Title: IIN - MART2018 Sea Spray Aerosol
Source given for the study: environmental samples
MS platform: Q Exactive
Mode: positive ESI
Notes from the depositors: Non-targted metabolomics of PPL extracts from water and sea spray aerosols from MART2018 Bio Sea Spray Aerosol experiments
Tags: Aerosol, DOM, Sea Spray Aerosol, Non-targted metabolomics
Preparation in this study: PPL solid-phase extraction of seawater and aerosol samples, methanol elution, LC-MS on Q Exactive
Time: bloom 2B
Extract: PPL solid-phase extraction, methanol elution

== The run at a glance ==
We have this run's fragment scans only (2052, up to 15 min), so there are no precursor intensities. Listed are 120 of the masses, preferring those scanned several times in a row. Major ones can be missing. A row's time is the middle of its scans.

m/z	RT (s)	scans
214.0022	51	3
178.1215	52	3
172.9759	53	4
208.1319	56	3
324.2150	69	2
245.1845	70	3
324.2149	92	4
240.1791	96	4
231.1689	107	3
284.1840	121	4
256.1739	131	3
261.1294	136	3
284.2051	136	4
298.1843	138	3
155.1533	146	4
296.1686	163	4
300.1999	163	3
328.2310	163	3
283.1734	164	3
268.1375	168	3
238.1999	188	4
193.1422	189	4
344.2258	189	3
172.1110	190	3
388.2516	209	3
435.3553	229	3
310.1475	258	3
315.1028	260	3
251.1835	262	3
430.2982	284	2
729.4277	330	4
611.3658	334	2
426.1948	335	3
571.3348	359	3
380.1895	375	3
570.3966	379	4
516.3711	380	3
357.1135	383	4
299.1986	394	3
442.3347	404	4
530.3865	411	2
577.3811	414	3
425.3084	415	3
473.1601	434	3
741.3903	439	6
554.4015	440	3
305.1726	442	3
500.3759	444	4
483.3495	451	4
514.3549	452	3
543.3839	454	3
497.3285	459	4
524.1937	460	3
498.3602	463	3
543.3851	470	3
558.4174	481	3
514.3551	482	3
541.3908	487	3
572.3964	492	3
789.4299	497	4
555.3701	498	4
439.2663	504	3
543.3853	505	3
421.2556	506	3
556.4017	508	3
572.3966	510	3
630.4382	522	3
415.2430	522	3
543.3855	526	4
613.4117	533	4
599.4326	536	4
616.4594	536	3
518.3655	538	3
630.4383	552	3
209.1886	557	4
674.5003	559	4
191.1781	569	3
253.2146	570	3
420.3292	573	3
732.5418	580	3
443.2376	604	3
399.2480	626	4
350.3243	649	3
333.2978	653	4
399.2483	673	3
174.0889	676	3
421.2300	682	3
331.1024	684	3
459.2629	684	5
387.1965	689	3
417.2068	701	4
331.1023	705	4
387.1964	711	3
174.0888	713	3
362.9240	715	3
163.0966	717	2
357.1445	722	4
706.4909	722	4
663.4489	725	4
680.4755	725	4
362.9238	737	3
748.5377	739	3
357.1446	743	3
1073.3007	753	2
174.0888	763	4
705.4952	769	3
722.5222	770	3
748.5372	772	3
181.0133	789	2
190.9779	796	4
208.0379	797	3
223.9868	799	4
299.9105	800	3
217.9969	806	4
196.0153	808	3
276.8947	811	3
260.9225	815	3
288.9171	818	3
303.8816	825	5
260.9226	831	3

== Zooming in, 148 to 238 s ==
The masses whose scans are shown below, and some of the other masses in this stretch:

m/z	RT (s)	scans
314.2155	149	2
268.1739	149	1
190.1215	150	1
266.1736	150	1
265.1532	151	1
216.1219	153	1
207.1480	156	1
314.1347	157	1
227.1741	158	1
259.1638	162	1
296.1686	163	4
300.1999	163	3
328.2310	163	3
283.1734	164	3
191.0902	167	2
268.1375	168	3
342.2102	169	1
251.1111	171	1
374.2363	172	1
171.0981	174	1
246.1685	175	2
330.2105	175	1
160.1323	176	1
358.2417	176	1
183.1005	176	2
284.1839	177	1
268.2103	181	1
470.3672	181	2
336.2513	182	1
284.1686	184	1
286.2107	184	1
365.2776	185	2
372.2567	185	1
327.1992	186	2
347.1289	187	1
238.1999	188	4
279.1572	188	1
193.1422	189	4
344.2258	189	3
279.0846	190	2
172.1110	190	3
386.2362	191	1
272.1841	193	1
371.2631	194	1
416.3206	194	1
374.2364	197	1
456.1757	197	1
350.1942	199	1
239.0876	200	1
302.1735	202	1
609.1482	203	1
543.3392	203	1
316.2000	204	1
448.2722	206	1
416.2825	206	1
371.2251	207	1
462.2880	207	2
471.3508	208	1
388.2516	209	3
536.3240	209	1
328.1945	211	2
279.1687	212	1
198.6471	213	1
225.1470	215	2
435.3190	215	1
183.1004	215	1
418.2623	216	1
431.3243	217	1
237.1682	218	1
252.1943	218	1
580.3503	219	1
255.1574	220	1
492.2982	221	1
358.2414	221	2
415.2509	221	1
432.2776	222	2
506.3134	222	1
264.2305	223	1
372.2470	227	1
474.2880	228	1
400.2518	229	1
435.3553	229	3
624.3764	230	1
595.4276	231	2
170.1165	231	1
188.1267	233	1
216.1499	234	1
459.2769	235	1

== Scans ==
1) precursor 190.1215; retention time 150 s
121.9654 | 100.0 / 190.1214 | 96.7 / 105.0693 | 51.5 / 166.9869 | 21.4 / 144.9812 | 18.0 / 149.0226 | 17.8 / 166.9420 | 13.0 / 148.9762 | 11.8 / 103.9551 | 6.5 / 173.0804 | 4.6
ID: Composition C12H16NO+; not identified further. Much of the strong signal is not assigned to this ion.

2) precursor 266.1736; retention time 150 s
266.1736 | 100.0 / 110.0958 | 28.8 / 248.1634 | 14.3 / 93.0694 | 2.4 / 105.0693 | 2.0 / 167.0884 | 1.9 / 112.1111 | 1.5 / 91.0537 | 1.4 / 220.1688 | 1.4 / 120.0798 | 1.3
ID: Composition C15H24NO3+; not identified further. Confidence 1.00.
Assigned peaks:
- 91.0537 = C7H7+
- 93.0694 = C7H9+
- 105.0693 = C8H9+
- 110.0958 = C7H12N+
- 112.1111 = C7H14N+
- 120.0798 = C8H10N+
- 220.1688 = C14H22NO+
- 248.1634 = C15H22NO2+
- 266.1736 = C15H24NO3+ (precursor)

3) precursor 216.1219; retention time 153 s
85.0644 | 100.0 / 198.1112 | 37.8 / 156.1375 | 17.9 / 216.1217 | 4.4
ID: C10H18NO4+; most likely C10H17NO4 as [M+H]+. No structure assigned. Confidence 0.99.
Assigned peaks:
- 85.0644 = C5H9O+
- 198.1112 = C10H16NO3+
- 216.1217 = C10H18NO4+ (precursor)
Structure candidates for C10H17NO4 [M+H]+, most likely first:
- 8% CC(=O)CCCNC(=O)CCCC(=O)O (in silico)
- 4% CC(=O)CCCC(=O)NCCCC(=O)O (in silico)
- 88% other

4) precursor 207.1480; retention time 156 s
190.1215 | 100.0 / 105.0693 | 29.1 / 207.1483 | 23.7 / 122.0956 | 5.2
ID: C12H19N2O+; most likely C12H18N2O as [M+H]+. No structure assigned. Confidence 0.94.
Assigned peaks:
- 105.0693 = C8H9+
- 122.0956 = C8H12N+
- 190.1215 = C12H16NO+
- 207.1483 = C12H19N2O+ (precursor)
Structure candidates for C12H18N2O [M+H]+, most likely first:
- 22% 4-amino-N-(2-phenylethyl)butanamide, NCCCC(=O)NCCc1ccccc1
- 78% other

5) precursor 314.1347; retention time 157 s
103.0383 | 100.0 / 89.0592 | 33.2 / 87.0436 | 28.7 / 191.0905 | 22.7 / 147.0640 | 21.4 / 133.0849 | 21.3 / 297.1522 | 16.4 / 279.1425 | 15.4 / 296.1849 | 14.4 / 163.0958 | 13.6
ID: Candidate ion formulas, none certain: C11H25NO7P+ 0.16. Fragments with one fitting formula: 133.0849 C6H13O3+, 103.0383 C4H7O3+, 89.0592 C4H9O2+, 87.0436 C4H7O2+. Often a marker: 133.0849 (polyethylene glycol unit), 89.0592 (polyethylene glycol unit); isomers are possible.

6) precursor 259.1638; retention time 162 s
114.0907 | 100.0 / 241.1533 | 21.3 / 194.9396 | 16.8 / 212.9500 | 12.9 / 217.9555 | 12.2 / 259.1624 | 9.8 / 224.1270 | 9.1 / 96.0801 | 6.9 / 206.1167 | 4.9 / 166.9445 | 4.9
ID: C12H23N2O4+; most likely C12H22N2O4 as [M+H]+. No structure assigned. Confidence 0.95.
Assigned peaks:
- 96.0801 = C6H10N+
- 114.0907 = C6H12NO+
- 206.1167 = C12H16NO2+
- 224.1270 = C12H18NO3+
- 241.1533 = C12H21N2O3+
- 259.1624 = C12H23N2O4+ (precursor)
Structure candidates for C12H22N2O4 [M+H]+, most likely first:
- 15% NC(=O)CCCCCNC(=O)CCCCC(=O)O (in silico)
- 85% other

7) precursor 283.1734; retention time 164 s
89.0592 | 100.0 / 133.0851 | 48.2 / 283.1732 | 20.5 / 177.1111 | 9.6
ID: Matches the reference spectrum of Hexaethylene glycol. Formula C12H26O7, ion [M+H]+, structure OCCOCCOCCOCCOCCOCCO. A positional isomer or stereoisomer could give the same spectrum. Belongs to Organic oxygen compounds / Organooxygen compounds.
Assigned peaks:
- 89.0592 = C4H9O2+
- 133.0851 = C6H13O3+
- 177.1111 = C8H17O4+
- 283.1732 = C12H27O7+ (precursor)

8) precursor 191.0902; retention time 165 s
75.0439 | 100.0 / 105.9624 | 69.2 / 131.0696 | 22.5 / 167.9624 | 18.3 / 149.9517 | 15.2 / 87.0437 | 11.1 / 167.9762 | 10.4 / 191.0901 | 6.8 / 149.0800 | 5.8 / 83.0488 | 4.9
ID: Composition C8H15O5+; not identified further. May be an in-source fragment. Confidence 0.99.
Assigned peaks:
- 75.0439 = C3H7O2+
- 83.0488 = C5H7O+
- 87.0437 = C4H7O2+
- 131.0696 = C6H11O3+
- 149.0800 = C6H13O4+
- 191.0901 = C8H15O5+ (precursor)

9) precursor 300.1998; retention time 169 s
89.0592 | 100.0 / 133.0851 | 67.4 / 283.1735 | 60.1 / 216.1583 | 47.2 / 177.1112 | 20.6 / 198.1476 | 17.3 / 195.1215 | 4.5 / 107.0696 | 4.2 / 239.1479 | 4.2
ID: Elutes with scan 7, and the two masses fit one molecule, C12H26O7, as [M+H]+ there and [M+NH4]+ here. That would make the ion C12H30NO7+.
Assigned peaks:
- 89.0592 = C4H9O2+
- 107.0696 = C4H11O3+
- 133.0851 = C6H13O3+
- 195.1215 = C8H19O5+
- 198.1476 = C11H20NO2+
- 216.1583 = C11H22NO3+
- 239.1479 = C10H23O6+
- 283.1735 = C12H27O7+

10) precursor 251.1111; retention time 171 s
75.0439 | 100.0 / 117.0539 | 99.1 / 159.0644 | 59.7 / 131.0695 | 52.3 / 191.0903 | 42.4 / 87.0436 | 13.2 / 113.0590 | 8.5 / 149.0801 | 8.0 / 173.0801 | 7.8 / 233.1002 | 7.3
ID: C10H19O7+; most likely C10H18O7 as [M+H]+. No structure assigned. Confidence 0.99. Class: Glycerolipids.
Assigned peaks:
- 75.0439 = C3H7O2+
- 87.0436 = C4H7O2+
- 113.0590 = C6H9O2+
- 117.0539 = C5H9O3+
- 131.0695 = C6H11O3+
- 149.0801 = C6H13O4+
- 159.0644 = C7H11O4+
- 173.0801 = C8H13O4+
- 191.0903 = C8H15O5+
- 233.1002 = C10H17O6+
Structure candidates for C10H18O7 [M+H]+, most likely first:
- 8% [2-acetyloxy-3-(2,3-dihydroxypropoxy)propyl] acetate, CC(=O)OCC(COCC(O)CO)OC(C)=O
- 4% CC(=O)OCC(CO)OC(CO)COC(C)=O
- 3% [3-(3-acetyloxy-2-hydroxypropoxy)-2-hydroxypropyl] acetate, CC(=O)OCC(O)COCC(O)COC(C)=O
- 85% other

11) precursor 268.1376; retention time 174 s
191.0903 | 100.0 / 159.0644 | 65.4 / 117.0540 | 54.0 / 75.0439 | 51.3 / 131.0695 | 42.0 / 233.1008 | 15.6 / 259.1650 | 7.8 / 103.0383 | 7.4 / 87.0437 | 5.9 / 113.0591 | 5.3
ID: Elutes with scan 10, and together they fit one molecule, C10H18O7, as [M+H]+ there and [M+NH4]+ here. So this ion is probably C10H22NO7+.
Assigned peaks:
- 75.0439 = C3H7O2+
- 87.0437 = C4H7O2+
- 103.0383 = C4H7O3+
- 113.0591 = C6H9O2+
- 117.0540 = C5H9O3+
- 131.0695 = C6H11O3+
- 159.0644 = C7H11O4+
- 191.0903 = C8H15O5+
- 233.1008 = C10H17O6+
Structure candidates for C10H18O7 [M+NH4]+, most likely first:
- 16% CC(=O)OCC(CO)OC(CO)COC(C)=O
- 9% [2-acetyloxy-3-(2,3-dihydroxypropoxy)propyl] acetate, CC(=O)OCC(COCC(O)CO)OC(C)=O
- 5% [3-(3-acetyloxy-2-hydroxypropoxy)-2-hydroxypropyl] acetate, CC(=O)OCC(O)COCC(O)COC(C)=O
- 4% CC(=O)OCC(COC(CO)CO)OC(C)=O (in silico)
- 4% [3-(2-acetyloxy-3-hydroxypropoxy)-2-hydroxypropyl] acetate, CC(=O)OCC(O)COCC(CO)OC(C)=O
- 62% other

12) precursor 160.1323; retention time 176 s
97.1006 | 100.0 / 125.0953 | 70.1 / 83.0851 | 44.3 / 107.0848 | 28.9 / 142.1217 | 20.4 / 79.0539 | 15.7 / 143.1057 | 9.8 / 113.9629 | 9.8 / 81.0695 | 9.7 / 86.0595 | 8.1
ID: Composition C8H18NO2+; not identified further. Confidence 1.00.
Assigned peaks:
- 79.0539 = C6H7+
- 81.0695 = C6H9+
- 83.0851 = C6H11+
- 86.0595 = C4H8NO+
- 97.1006 = C7H13+
- 107.0848 = C8H11+
- 125.0953 = C8H13O+
- 142.1217 = C8H16NO+
- 143.1057 = C8H15O2+

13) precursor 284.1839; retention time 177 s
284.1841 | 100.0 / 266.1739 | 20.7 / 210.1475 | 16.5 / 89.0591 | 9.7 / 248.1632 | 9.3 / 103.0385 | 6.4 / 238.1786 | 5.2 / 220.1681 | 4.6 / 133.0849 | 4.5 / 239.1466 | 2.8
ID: Composition C15H26NO4+; not identified further. Confidence 0.99.
Assigned peaks:
- 103.0385 = C4H7O3+
- 210.1475 = C12H20NO2+
- 220.1681 = C14H22NO+
- 238.1786 = C14H24NO2+
- 248.1632 = C15H22NO2+
- 266.1739 = C15H24NO3+
- 284.1841 = C15H26NO4+ (precursor)

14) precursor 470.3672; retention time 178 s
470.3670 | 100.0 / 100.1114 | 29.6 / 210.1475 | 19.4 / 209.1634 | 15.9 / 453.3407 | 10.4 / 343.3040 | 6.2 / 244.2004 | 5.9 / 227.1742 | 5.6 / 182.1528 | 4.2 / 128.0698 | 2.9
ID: C24H48N5O4+; most likely C24H47N5O4 as [M+H]+. No structure assigned. Confidence 0.99.
Assigned peaks:
- 100.1114 = C6H14N+
- 128.0698 = C6H10NO2+
- 182.1528 = C11H20NO+
- 209.1634 = C12H21N2O+
- 210.1475 = C12H20NO2+
- 227.1742 = C12H23N2O2+
- 244.2004 = C12H26N3O2+
- 343.3040 = C18H39N4O2+
- 453.3407 = C24H45N4O4+
- 470.3670 = C24H48N5O4+ (precursor)

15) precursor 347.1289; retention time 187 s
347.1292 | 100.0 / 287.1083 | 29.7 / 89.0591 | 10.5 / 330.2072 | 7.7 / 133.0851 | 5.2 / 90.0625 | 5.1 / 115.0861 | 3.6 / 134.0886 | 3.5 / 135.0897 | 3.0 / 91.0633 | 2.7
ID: Losses from the precursor: C2H4O2 to 287.1083. Fragments with one fitting formula: 133.0851 C6H13O3+, 115.0861 C5H11N2O+, 89.0591 C4H9O2+. Often a marker: 133.0851 (polyethylene glycol unit), 89.0591 (polyethylene glycol unit); isomers are possible.

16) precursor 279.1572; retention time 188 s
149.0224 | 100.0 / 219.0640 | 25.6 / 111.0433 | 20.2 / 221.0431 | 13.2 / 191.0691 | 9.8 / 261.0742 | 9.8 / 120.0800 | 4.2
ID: C16H23O4+; most likely C16H22O4 as [M+H]+. No structure assigned. Confidence 0.84. Class: Benzene and substituted derivatives.
Assigned peaks:
- 111.0433 = C6H7O2+
- 149.0224 = C8H5O3+
- 191.0691 = C11H11O3+

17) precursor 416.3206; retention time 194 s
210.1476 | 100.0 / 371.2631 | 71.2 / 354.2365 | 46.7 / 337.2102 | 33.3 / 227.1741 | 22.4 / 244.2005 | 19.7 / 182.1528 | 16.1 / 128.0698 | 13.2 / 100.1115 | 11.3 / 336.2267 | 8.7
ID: Losses from the precursor: C2H7N to 371.2631. Fragments with one fitting formula: 128.0698 C6H10NO2+, 100.1115 C6H14N+.

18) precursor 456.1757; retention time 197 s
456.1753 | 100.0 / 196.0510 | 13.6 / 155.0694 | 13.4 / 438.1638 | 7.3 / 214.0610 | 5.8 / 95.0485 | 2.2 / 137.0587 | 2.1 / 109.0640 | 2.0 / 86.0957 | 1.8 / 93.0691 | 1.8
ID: Tentative composition C22H31ClNO7+. Confidence 0.53.
Assigned peaks:
- 86.0957 = C5H12N+
- 93.0691 = C7H9+
- 95.0485 = C6H7O+
- 109.0640 = C7H9O+
- 137.0587 = C8H9O2+
- 155.0694 = C8H11O3+
- 196.0510 = C10H11ClNO+
- 214.0610 = C10H13ClNO2+
- 438.1638 = C22H29ClNO6+
- 456.1753 = C22H31ClNO7+ (precursor)
Structure candidates for C22H30ClNO7 [M+H]+, most likely first:
- 35% CC1(C)OC2OC(COCCCNC(=O)c3ccccc3Cl)C3OC(C)(C)OC3C2O1
- 65% other

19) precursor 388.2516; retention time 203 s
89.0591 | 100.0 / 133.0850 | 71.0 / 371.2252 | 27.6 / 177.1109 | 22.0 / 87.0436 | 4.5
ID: [M+NH4]+ of C16H34O9: Octaethylene glycol, OCCOCCOCCOCCOCCOCCOCCOCCO. Confidence 0.91. Class: Organooxygen compounds.
Assigned peaks:
- 87.0436 = C4H7O2+
- 89.0591 = C4H9O2+
- 133.0850 = C6H13O3+
- 177.1109 = C8H17O4+
- 371.2252 = C16H35O9+
Structure candidates for C16H34O9 [M+NH4]+, most likely first:
- 91% Octaethylene glycol, OCCOCCOCCOCCOCCOCCOCCOCCO
- 9% other

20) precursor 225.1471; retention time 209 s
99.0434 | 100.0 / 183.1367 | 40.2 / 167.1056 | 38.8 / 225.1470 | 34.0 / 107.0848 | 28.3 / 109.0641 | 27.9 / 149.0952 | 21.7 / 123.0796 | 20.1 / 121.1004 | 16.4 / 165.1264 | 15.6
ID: Composition C13H21O3+; not identified further. Confidence 1.00.
Assigned peaks:
- 99.0434 = C5H7O2+
- 107.0848 = C8H11+
- 109.0641 = C7H9O+
- 121.1004 = C9H13+
- 123.0796 = C8H11O+
- 149.0952 = C10H13O+
- 165.1264 = C11H17O+
- 167.1056 = C10H15O2+
- 183.1367 = C11H19O2+
- 225.1470 = C13H21O3+ (precursor)

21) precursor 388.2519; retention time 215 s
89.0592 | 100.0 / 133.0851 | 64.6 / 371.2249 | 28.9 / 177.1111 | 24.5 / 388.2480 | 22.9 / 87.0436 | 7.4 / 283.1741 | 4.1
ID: [M+NH4]+ of C16H34O9: Octaethylene glycol, OCCOCCOCCOCCOCCOCCOCCOCCO. Confidence 0.90. Class: Organooxygen compounds.
Assigned peaks:
- 87.0436 = C4H7O2+
- 89.0592 = C4H9O2+
- 133.0851 = C6H13O3+
- 177.1111 = C8H17O4+
- 283.1741 = C12H27O7+
- 371.2249 = C16H35O9+
- 388.2480 = C16H38NO9+ (precursor)
Structure candidates for C16H34O9 [M+NH4]+, most likely first:
- 90% Octaethylene glycol, OCCOCCOCCOCCOCCOCCOCCOCCO
- 10% other

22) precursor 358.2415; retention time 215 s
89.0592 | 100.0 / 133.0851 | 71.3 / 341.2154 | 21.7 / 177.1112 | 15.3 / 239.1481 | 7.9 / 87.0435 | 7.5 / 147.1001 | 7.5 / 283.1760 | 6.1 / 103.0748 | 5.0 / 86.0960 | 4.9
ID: C15H36NO8+; most likely C15H32O8 as [M+NH4]+. No structure assigned. Confidence 0.98.
Assigned peaks:
- 87.0435 = C4H7O2+
- 89.0592 = C4H9O2+
- 103.0748 = C5H11O2+
- 133.0851 = C6H13O3+
- 147.1001 = C7H15O3+
- 177.1112 = C8H17O4+
- 239.1481 = C10H23O6+
- 341.2154 = C15H33O8+

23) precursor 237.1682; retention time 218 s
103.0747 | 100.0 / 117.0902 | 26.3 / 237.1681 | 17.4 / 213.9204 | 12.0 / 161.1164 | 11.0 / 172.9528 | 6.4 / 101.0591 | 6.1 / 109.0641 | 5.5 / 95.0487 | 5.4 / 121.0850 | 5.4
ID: C11H25O5+; most likely C11H24O5 as [M+H]+. No structure assigned. Confidence 0.99. Class: Organooxygen compounds.
Assigned peaks:
- 95.0487 = C6H7O+
- 101.0591 = C5H9O2+
- 103.0747 = C5H11O2+
- 109.0641 = C7H9O+
- 117.0902 = C6H13O2+
- 121.0850 = C5H13O3+
- 161.1164 = C8H17O3+
- 237.1681 = C11H25O5+ (precursor)

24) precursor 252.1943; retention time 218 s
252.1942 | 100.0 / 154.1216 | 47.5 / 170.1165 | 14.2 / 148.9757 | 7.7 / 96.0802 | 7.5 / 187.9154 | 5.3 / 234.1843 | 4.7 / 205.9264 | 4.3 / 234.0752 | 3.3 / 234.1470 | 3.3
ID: Composition C15H26NO2+; not identified further. Confidence 0.99.
Assigned peaks:
- 96.0802 = C6H10N+
- 154.1216 = C9H16NO+
- 170.1165 = C9H16NO2+
- 234.1843 = C15H24NO+
- 252.1942 = C15H26NO2+ (precursor)

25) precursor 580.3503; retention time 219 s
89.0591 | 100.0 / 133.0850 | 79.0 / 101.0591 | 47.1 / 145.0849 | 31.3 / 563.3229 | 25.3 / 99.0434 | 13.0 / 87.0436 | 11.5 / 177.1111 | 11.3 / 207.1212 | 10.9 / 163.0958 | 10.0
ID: C24H54NO14+; most likely C24H50O14 as [M+NH4]+. No structure assigned. Confidence 0.98.
Assigned peaks:
- 87.0436 = C4H7O2+
- 89.0591 = C4H9O2+
- 99.0434 = C5H7O2+
- 101.0591 = C5H9O2+
- 133.0850 = C6H13O3+
- 145.0849 = C7H13O3+
- 163.0958 = C7H15O4+
- 177.1111 = C8H17O4+
- 207.1212 = C9H19O5+
- 563.3229 = C24H51O14+
Structure candidates for C24H50O14 [M+NH4]+, most likely first:
- 12% OCCOCCOCCOCCOCC(O)COCCOCC(O)COCCOCCOCCOCCO (in silico)
- 88% other

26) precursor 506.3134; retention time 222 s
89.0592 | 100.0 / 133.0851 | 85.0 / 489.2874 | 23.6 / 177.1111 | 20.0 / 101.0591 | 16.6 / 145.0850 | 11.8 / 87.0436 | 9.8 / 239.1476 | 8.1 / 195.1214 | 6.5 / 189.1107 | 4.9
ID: C21H48NO12+; most likely C21H44O12 as [M+NH4]+. No structure assigned. Confidence 0.99.
Assigned peaks:
- 87.0436 = C4H7O2+
- 89.0592 = C4H9O2+
- 101.0591 = C5H9O2+
- 133.0851 = C6H13O3+
- 145.0850 = C7H13O3+
- 177.1111 = C8H17O4+
- 189.1107 = C9H17O4+
- 195.1214 = C8H19O5+
- 239.1476 = C10H23O6+
- 489.2874 = C21H45O12+
Structure candidates for C21H44O12 [M+NH4]+, most likely first:
- 6% OCCOCCOCCOCCOCCOCC(O)COCCOCCOCCOCCO (in silico)
- 6% OCCOCCOCCOCCOCCOCCOCC(O)COCCOCCOCCO (in silico)
- 88% other

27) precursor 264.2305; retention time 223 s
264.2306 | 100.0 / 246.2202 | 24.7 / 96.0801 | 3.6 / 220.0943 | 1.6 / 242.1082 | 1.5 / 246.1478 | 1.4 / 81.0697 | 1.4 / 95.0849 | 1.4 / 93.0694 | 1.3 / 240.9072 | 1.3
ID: Composition C17H30NO+; not identified further. Confidence 0.99.
Assigned peaks:
- 81.0697 = C6H9+
- 93.0694 = C7H9+
- 95.0849 = C7H11+
- 96.0801 = C6H10N+
- 246.2202 = C17H28N+
- 264.2306 = C17H30NO+ (precursor)

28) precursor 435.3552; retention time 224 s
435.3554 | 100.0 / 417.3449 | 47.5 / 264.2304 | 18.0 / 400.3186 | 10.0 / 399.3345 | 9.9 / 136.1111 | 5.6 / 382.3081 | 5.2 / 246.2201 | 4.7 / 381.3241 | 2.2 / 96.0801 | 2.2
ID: C26H47N2O3+; most likely C26H46N2O3 as [M+H]+. No structure assigned. Confidence 0.87.
Assigned peaks:
- 96.0801 = C6H10N+
- 136.1111 = C9H14N+
- 246.2201 = C17H28N+
- 264.2304 = C17H30NO+
- 381.3241 = C26H41N2+
- 382.3081 = C26H40NO+
- 399.3345 = C26H43N2O+
- 400.3186 = C26H42NO2+
- 417.3449 = C26H45N2O2+
- 435.3554 = C26H47N2O3+ (precursor)
Structure candidates for C26H46N2O3 [M+H]+, most likely first:
- 16% NCCC1CC(O)CCC1C=CC1CC(O)CC(C=CC2CCC(O)CC2CCN)C1
- 3% OC12CCCCC3CCN4CCCC(CCCCCCC5CCN(CCC1)C2O5)C4O3 (in silico)
- 81% other

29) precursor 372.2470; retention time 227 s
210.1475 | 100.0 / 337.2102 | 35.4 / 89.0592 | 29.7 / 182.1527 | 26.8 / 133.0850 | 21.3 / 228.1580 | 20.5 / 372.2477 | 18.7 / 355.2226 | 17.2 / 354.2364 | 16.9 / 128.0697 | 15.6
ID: C18H34N3O5+; most likely C18H33N3O5 as [M+H]+. No structure assigned. Confidence 0.75. Class: Fatty Acyls.
Assigned peaks:
- 128.0697 = C6H10NO2+
- 182.1527 = C11H20NO+
- 210.1475 = C12H20NO2+
- 228.1580 = C12H22NO3+
- 337.2102 = C18H29N2O4+
- 354.2364 = C18H32N3O4+
- 372.2477 = C18H34N3O5+ (precursor)

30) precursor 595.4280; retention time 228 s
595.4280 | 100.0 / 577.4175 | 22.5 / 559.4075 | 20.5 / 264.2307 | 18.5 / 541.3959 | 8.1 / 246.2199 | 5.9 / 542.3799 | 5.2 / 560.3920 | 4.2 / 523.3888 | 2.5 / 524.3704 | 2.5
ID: Composition C33H59N2O7+; not identified further. Confidence 0.98.
Assigned peaks:
- 246.2199 = C17H28N+
- 264.2307 = C17H30NO+
- 524.3704 = C33H50NO4+
- 541.3959 = C33H53N2O4+
- 542.3799 = C33H52NO5+
- 559.4075 = C33H55N2O5+
- 560.3920 = C33H54NO6+
- 577.4175 = C33H57N2O6+
- 595.4280 = C33H59N2O7+ (precursor)

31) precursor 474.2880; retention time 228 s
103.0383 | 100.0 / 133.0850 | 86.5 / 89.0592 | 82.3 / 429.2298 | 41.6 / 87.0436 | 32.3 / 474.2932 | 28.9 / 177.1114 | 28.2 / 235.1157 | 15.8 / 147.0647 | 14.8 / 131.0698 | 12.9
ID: C20H44NO11+; most likely C20H40O11 as [M+NH4]+. No structure assigned. Confidence 0.97.
Assigned peaks:
- 87.0436 = C4H7O2+
- 89.0592 = C4H9O2+
- 103.0383 = C4H7O3+
- 131.0698 = C6H11O3+
- 133.0850 = C6H13O3+
- 147.0647 = C6H11O4+
- 177.1114 = C8H17O4+
- 235.1157 = C10H19O6+
- 429.2298 = C18H37O11+
- 474.2932 = C20H44NO11+ (precursor)
Structure candidates for C20H40O11 [M+NH4]+, most likely first:
- 19% CCOC(=O)COCCOCCOCCOCCOCCOCCOCCOCCO (in silico)
- 81% other

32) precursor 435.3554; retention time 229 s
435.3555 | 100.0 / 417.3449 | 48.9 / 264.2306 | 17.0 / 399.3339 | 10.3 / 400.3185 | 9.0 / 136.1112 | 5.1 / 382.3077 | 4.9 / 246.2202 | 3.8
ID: C26H47N2O3+; most likely C26H46N2O3 as [M+H]+. No structure assigned. Confidence 0.87.
Assigned peaks:
- 136.1112 = C9H14N+
- 246.2202 = C17H28N+
- 264.2306 = C17H30NO+
- 382.3077 = C26H40NO+
- 399.3339 = C26H43N2O+
- 400.3185 = C26H42NO2+
- 417.3449 = C26H45N2O2+
- 435.3555 = C26H47N2O3+ (precursor)
Structure candidates for C26H46N2O3 [M+H]+, most likely first:
- 16% NCCC1CC(O)CCC1C=CC1CC(O)CC(C=CC2CCC(O)CC2CCN)C1
- 3% OC12CCCCC3CCN4CCCC(CCCCCCC5CCN(CCC1)C2O5)C4O3 (in silico)
- 81% other

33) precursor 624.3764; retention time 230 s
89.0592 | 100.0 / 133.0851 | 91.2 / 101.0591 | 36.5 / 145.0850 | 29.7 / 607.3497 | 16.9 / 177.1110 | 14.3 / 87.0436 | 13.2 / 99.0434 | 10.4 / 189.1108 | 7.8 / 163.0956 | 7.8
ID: C26H58NO15+; most likely C26H54O15 as [M+NH4]+. No structure assigned. Confidence 0.96.
Assigned peaks:
- 87.0436 = C4H7O2+
- 89.0592 = C4H9O2+
- 99.0434 = C5H7O2+
- 101.0591 = C5H9O2+
- 133.0851 = C6H13O3+
- 145.0850 = C7H13O3+
- 163.0956 = C7H15O4+
- 177.1110 = C8H17O4+
- 189.1108 = C9H17O4+
- 607.3497 = C26H55O15+

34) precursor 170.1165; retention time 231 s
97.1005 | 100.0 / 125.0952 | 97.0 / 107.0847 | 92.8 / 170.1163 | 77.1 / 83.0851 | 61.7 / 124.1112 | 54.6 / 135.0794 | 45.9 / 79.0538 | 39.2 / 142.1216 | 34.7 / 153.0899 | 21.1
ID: Composition C9H16NO2+; not identified further. Confidence 1.00.
Assigned peaks:
- 79.0538 = C6H7+
- 83.0851 = C6H11+
- 97.1005 = C7H13+
- 107.0847 = C8H11+
- 124.1112 = C8H14N+
- 125.0952 = C8H13O+
- 135.0794 = C9H11O+
- 142.1216 = C8H16NO+
- 153.0899 = C9H13O2+
- 170.1163 = C9H16NO2+ (precursor)

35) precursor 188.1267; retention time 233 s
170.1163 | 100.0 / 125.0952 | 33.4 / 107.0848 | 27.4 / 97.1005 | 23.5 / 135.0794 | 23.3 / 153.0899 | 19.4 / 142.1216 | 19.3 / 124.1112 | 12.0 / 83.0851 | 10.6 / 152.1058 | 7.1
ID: [M+H]+ of C9H17NO3; best candidate, uncertain: 9-amino-9-oxononanoic acid, NC(=O)CCCCCCCC(=O)O. Confidence 0.53. Class: Fatty Acyls.
Assigned peaks:
- 83.0851 = C6H11+
- 97.1005 = C7H13+
- 107.0848 = C8H11+
- 124.1112 = C8H14N+
- 125.0952 = C8H13O+
- 135.0794 = C9H11O+
- 142.1216 = C8H16NO+
- 152.1058 = C9H14NO+
- 153.0899 = C9H13O2+
- 170.1163 = C9H16NO2+
Structure candidates for C9H17NO3 [M+H]+, most likely first:
- 53% 9-amino-9-oxononanoic acid, NC(=O)CCCCCCCC(=O)O
- 7% 8-amino-7-oxononanoic acid, CC(N)C(=O)CCCCCC(=O)O
- 5% 8-amino-2-methyl-8-oxooctanoic acid, CC(CCCCCC(N)=O)C(=O)O
- 35% other

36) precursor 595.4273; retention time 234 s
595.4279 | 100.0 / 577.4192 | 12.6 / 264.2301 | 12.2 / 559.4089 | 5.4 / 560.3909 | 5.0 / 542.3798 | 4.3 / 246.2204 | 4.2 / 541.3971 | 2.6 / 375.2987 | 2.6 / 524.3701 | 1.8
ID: Composition C33H59N2O7+; not identified further. Confidence 0.98.
Assigned peaks:
- 246.2204 = C17H28N+
- 264.2301 = C17H30NO+
- 375.2987 = C23H39N2O2+
- 524.3701 = C33H50NO4+
- 541.3971 = C33H53N2O4+
- 542.3798 = C33H52NO5+
- 559.4089 = C33H55N2O5+
- 560.3909 = C33H54NO6+
- 577.4192 = C33H57N2O6+
- 595.4279 = C33H59N2O7+ (precursor)

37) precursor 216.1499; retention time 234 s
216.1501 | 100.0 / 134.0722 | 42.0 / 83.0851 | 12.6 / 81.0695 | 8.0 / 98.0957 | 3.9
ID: C12H23ClN+; most likely C12H22ClN as [M+H]+. No structure assigned. Confidence 0.99.
Assigned peaks:
- 81.0695 = C6H9+
- 83.0851 = C6H11+
- 98.0957 = C6H12N+
- 134.0722 = C6H13ClN+
- 216.1501 = C12H23ClN+ (precursor)
Structure candidates for C12H22ClN [M+H]+, most likely first:
- 36% 2-chloro-N-cyclohexylcyclohexan-1-amine, ClC1CCCCC1NC1CCCCC1
- 6% 4-chloro-N-cyclohexylcyclohexan-1-amine, ClC1CCC(NC2CCCCC2)CC1
- 5% N-[(3-chlorocyclopentyl)methyl]cyclohexanamine, ClC1CCC(CNC2CCCCC2)C1
- 4% N-[(2-chlorocyclopentyl)methyl]cyclohexanamine, ClC1CCCC1CNC1CCCCC1
- 49% other

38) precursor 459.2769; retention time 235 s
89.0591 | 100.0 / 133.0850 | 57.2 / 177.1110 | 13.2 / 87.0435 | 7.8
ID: Composition C20H43O11+; not identified further. Confidence 0.99.
Assigned peaks:
- 87.0435 = C4H7O2+
- 89.0591 = C4H9O2+
- 133.0850 = C6H13O3+
- 177.1110 = C8H17O4+

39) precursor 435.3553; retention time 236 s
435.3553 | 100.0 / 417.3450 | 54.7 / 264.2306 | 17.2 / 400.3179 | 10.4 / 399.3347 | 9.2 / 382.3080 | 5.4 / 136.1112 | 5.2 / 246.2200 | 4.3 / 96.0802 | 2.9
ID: C26H47N2O3+; most likely C26H46N2O3 as [M+H]+. No structure assigned. Confidence 0.87.
Assigned peaks:
- 96.0802 = C6H10N+
- 136.1112 = C9H14N+
- 246.2200 = C17H28N+
- 264.2306 = C17H30NO+
- 382.3080 = C26H40NO+
- 399.3347 = C26H43N2O+
- 400.3179 = C26H42NO2+
- 417.3450 = C26H45N2O2+
- 435.3553 = C26H47N2O3+ (precursor)
Structure candidates for C26H46N2O3 [M+H]+, most likely first:
- 16% NCCC1CC(O)CCC1C=CC1CC(O)CC(C=CC2CCC(O)CC2CCN)C1
- 3% OC12CCCCC3CCN4CCCC(CCCCCCC5CCN(CCC1)C2O5)C4O3 (in silico)
- 81% other

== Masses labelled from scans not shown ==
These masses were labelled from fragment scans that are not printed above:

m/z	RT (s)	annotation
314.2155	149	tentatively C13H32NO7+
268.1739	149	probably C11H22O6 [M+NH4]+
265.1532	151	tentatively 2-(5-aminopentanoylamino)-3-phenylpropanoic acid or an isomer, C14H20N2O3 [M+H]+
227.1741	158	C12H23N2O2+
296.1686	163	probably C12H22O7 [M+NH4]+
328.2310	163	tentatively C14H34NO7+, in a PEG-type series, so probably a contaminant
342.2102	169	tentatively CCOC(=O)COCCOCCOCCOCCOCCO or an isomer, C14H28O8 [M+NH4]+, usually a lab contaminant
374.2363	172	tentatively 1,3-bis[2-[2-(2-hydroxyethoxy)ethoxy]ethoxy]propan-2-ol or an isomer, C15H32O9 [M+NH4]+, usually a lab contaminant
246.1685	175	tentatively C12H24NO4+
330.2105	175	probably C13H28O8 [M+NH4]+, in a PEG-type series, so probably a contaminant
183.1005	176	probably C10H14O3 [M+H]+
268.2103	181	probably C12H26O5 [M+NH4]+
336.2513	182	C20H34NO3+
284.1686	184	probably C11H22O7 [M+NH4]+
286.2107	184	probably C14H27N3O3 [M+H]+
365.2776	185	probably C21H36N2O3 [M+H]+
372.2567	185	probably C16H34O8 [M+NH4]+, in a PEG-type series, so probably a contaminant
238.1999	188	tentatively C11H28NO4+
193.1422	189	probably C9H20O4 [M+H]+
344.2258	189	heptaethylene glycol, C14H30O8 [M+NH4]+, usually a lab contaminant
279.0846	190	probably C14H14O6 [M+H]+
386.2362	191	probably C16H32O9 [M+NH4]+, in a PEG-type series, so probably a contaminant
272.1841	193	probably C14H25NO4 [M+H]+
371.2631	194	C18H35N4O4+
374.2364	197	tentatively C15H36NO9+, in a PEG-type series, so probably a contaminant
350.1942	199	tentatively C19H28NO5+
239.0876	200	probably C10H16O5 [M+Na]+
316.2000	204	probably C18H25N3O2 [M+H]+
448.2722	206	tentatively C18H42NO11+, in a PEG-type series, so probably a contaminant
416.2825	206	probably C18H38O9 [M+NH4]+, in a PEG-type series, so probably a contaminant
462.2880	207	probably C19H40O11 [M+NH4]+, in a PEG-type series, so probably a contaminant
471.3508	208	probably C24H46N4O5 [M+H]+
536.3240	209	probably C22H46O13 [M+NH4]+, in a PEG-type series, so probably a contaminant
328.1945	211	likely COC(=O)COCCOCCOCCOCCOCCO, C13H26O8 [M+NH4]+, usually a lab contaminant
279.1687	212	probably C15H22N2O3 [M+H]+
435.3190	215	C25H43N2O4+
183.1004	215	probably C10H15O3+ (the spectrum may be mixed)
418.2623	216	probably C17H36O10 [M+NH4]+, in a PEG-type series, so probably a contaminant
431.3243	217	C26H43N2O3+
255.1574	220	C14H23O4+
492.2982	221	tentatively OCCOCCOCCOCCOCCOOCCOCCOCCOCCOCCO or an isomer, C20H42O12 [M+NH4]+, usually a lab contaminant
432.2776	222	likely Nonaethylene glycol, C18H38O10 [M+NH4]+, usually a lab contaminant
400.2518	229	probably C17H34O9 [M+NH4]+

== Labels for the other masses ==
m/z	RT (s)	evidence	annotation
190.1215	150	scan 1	probably C12H16NO+ (the spectrum may be mixed)
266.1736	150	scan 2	C15H24NO3+
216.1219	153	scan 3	probably C10H17NO4 [M+H]+
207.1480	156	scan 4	probably C12H18N2O [M+H]+
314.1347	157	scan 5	unassigned
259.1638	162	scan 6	probably C12H22N2O4 [M+H]+
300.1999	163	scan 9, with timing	probably [M+NH4]+ of the molecule that gives 283.1734 (putatively Hexaethylene glycol), usually a lab contaminant
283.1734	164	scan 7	putatively Hexaethylene glycol, C12H26O7 [M+H]+, usually a lab contaminant
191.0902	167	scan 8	C8H15O5+
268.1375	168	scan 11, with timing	probably [M+NH4]+ of the molecule that gives 251.1111 (C10H18O7)
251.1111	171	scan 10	probably C10H18O7 [M+H]+
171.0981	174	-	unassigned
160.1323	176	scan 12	C8H18NO2+
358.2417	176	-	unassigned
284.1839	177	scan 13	C15H26NO4+
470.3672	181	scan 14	probably C24H47N5O4 [M+H]+
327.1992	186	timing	probably [M+H]+ of the molecule that gives 344.2258 (heptaethylene glycol), usually a lab contaminant
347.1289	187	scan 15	unassigned
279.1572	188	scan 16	probably C16H22O4 [M+H]+
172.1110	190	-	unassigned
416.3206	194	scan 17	unassigned
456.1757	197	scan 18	tentatively C22H31ClNO7+
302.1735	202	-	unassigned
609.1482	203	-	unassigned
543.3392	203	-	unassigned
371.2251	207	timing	probably [M+H]+ of the molecule that gives 388.2516 (Octaethylene glycol), usually a lab contaminant
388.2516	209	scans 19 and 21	Octaethylene glycol, C16H34O9 [M+NH4]+, usually a lab contaminant
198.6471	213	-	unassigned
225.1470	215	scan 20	C13H21O3+
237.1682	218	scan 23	probably C11H24O5 [M+H]+
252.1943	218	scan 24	C15H26NO2+
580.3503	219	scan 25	probably C24H50O14 [M+NH4]+, in a PEG-type series, so probably a contaminant
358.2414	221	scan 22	probably C15H32O8 [M+NH4]+
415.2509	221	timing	probably [M+H]+ of the molecule that gives 432.2776 (likely Nonaethylene glycol), usually a lab contaminant
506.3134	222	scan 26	probably C21H44O12 [M+NH4]+, in a PEG-type series, so probably a contaminant
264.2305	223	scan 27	C17H30NO+
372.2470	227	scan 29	probably C18H33N3O5 [M+H]+
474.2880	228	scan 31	probably C20H40O11 [M+NH4]+, in a PEG-type series, so probably a contaminant
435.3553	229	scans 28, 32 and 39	probably C26H46N2O3 [M+H]+
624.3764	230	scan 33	probably C26H54O15 [M+NH4]+, in a PEG-type series, so probably a contaminant
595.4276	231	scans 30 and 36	C33H59N2O7+
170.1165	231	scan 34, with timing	probably [M+H-H2O]+ of the molecule that gives 188.1267 (tentatively 9-amino-9-oxononanoic acid)
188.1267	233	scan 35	tentatively 9-amino-9-oxononanoic acid, C9H17NO3 [M+H]+
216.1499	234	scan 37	probably C12H22ClN [M+H]+
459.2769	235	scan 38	C20H43O11+, in a PEG-type series, so probably a contaminant

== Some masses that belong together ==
- At 164 s, 2 masses probably come from one molecule, putatively Hexaethylene glycol (C12H26O7), usually a lab contaminant: 283.1734 [M+H]+ and 300.1999 [M+NH4]+.
- At 171 s, 2 masses probably come from one molecule, C10H18O7: 251.1111 [M+H]+ and 268.1375 [M+NH4]+.
- At 189 s, 2 masses probably come from one molecule, heptaethylene glycol (C14H30O8), usually a lab contaminant: 344.2258 [M+NH4]+ and 327.1992 [M+H]+.
- At 209 s, 2 masses probably come from one molecule, Octaethylene glycol (C16H34O9), usually a lab contaminant: 388.2516 [M+NH4]+ and 371.2251 [M+H]+.
- At 222 s, 2 masses probably come from one molecule, likely Nonaethylene glycol (C18H38O10), usually a lab contaminant: 432.2776 [M+NH4]+ and 415.2509 [M+H]+.
- At 233 s, 2 masses probably come from one molecule, tentatively 9-amino-9-oxononanoic acid (C9H17NO3): 188.1267 [M+H]+ and 170.1165 [M+H-H2O]+.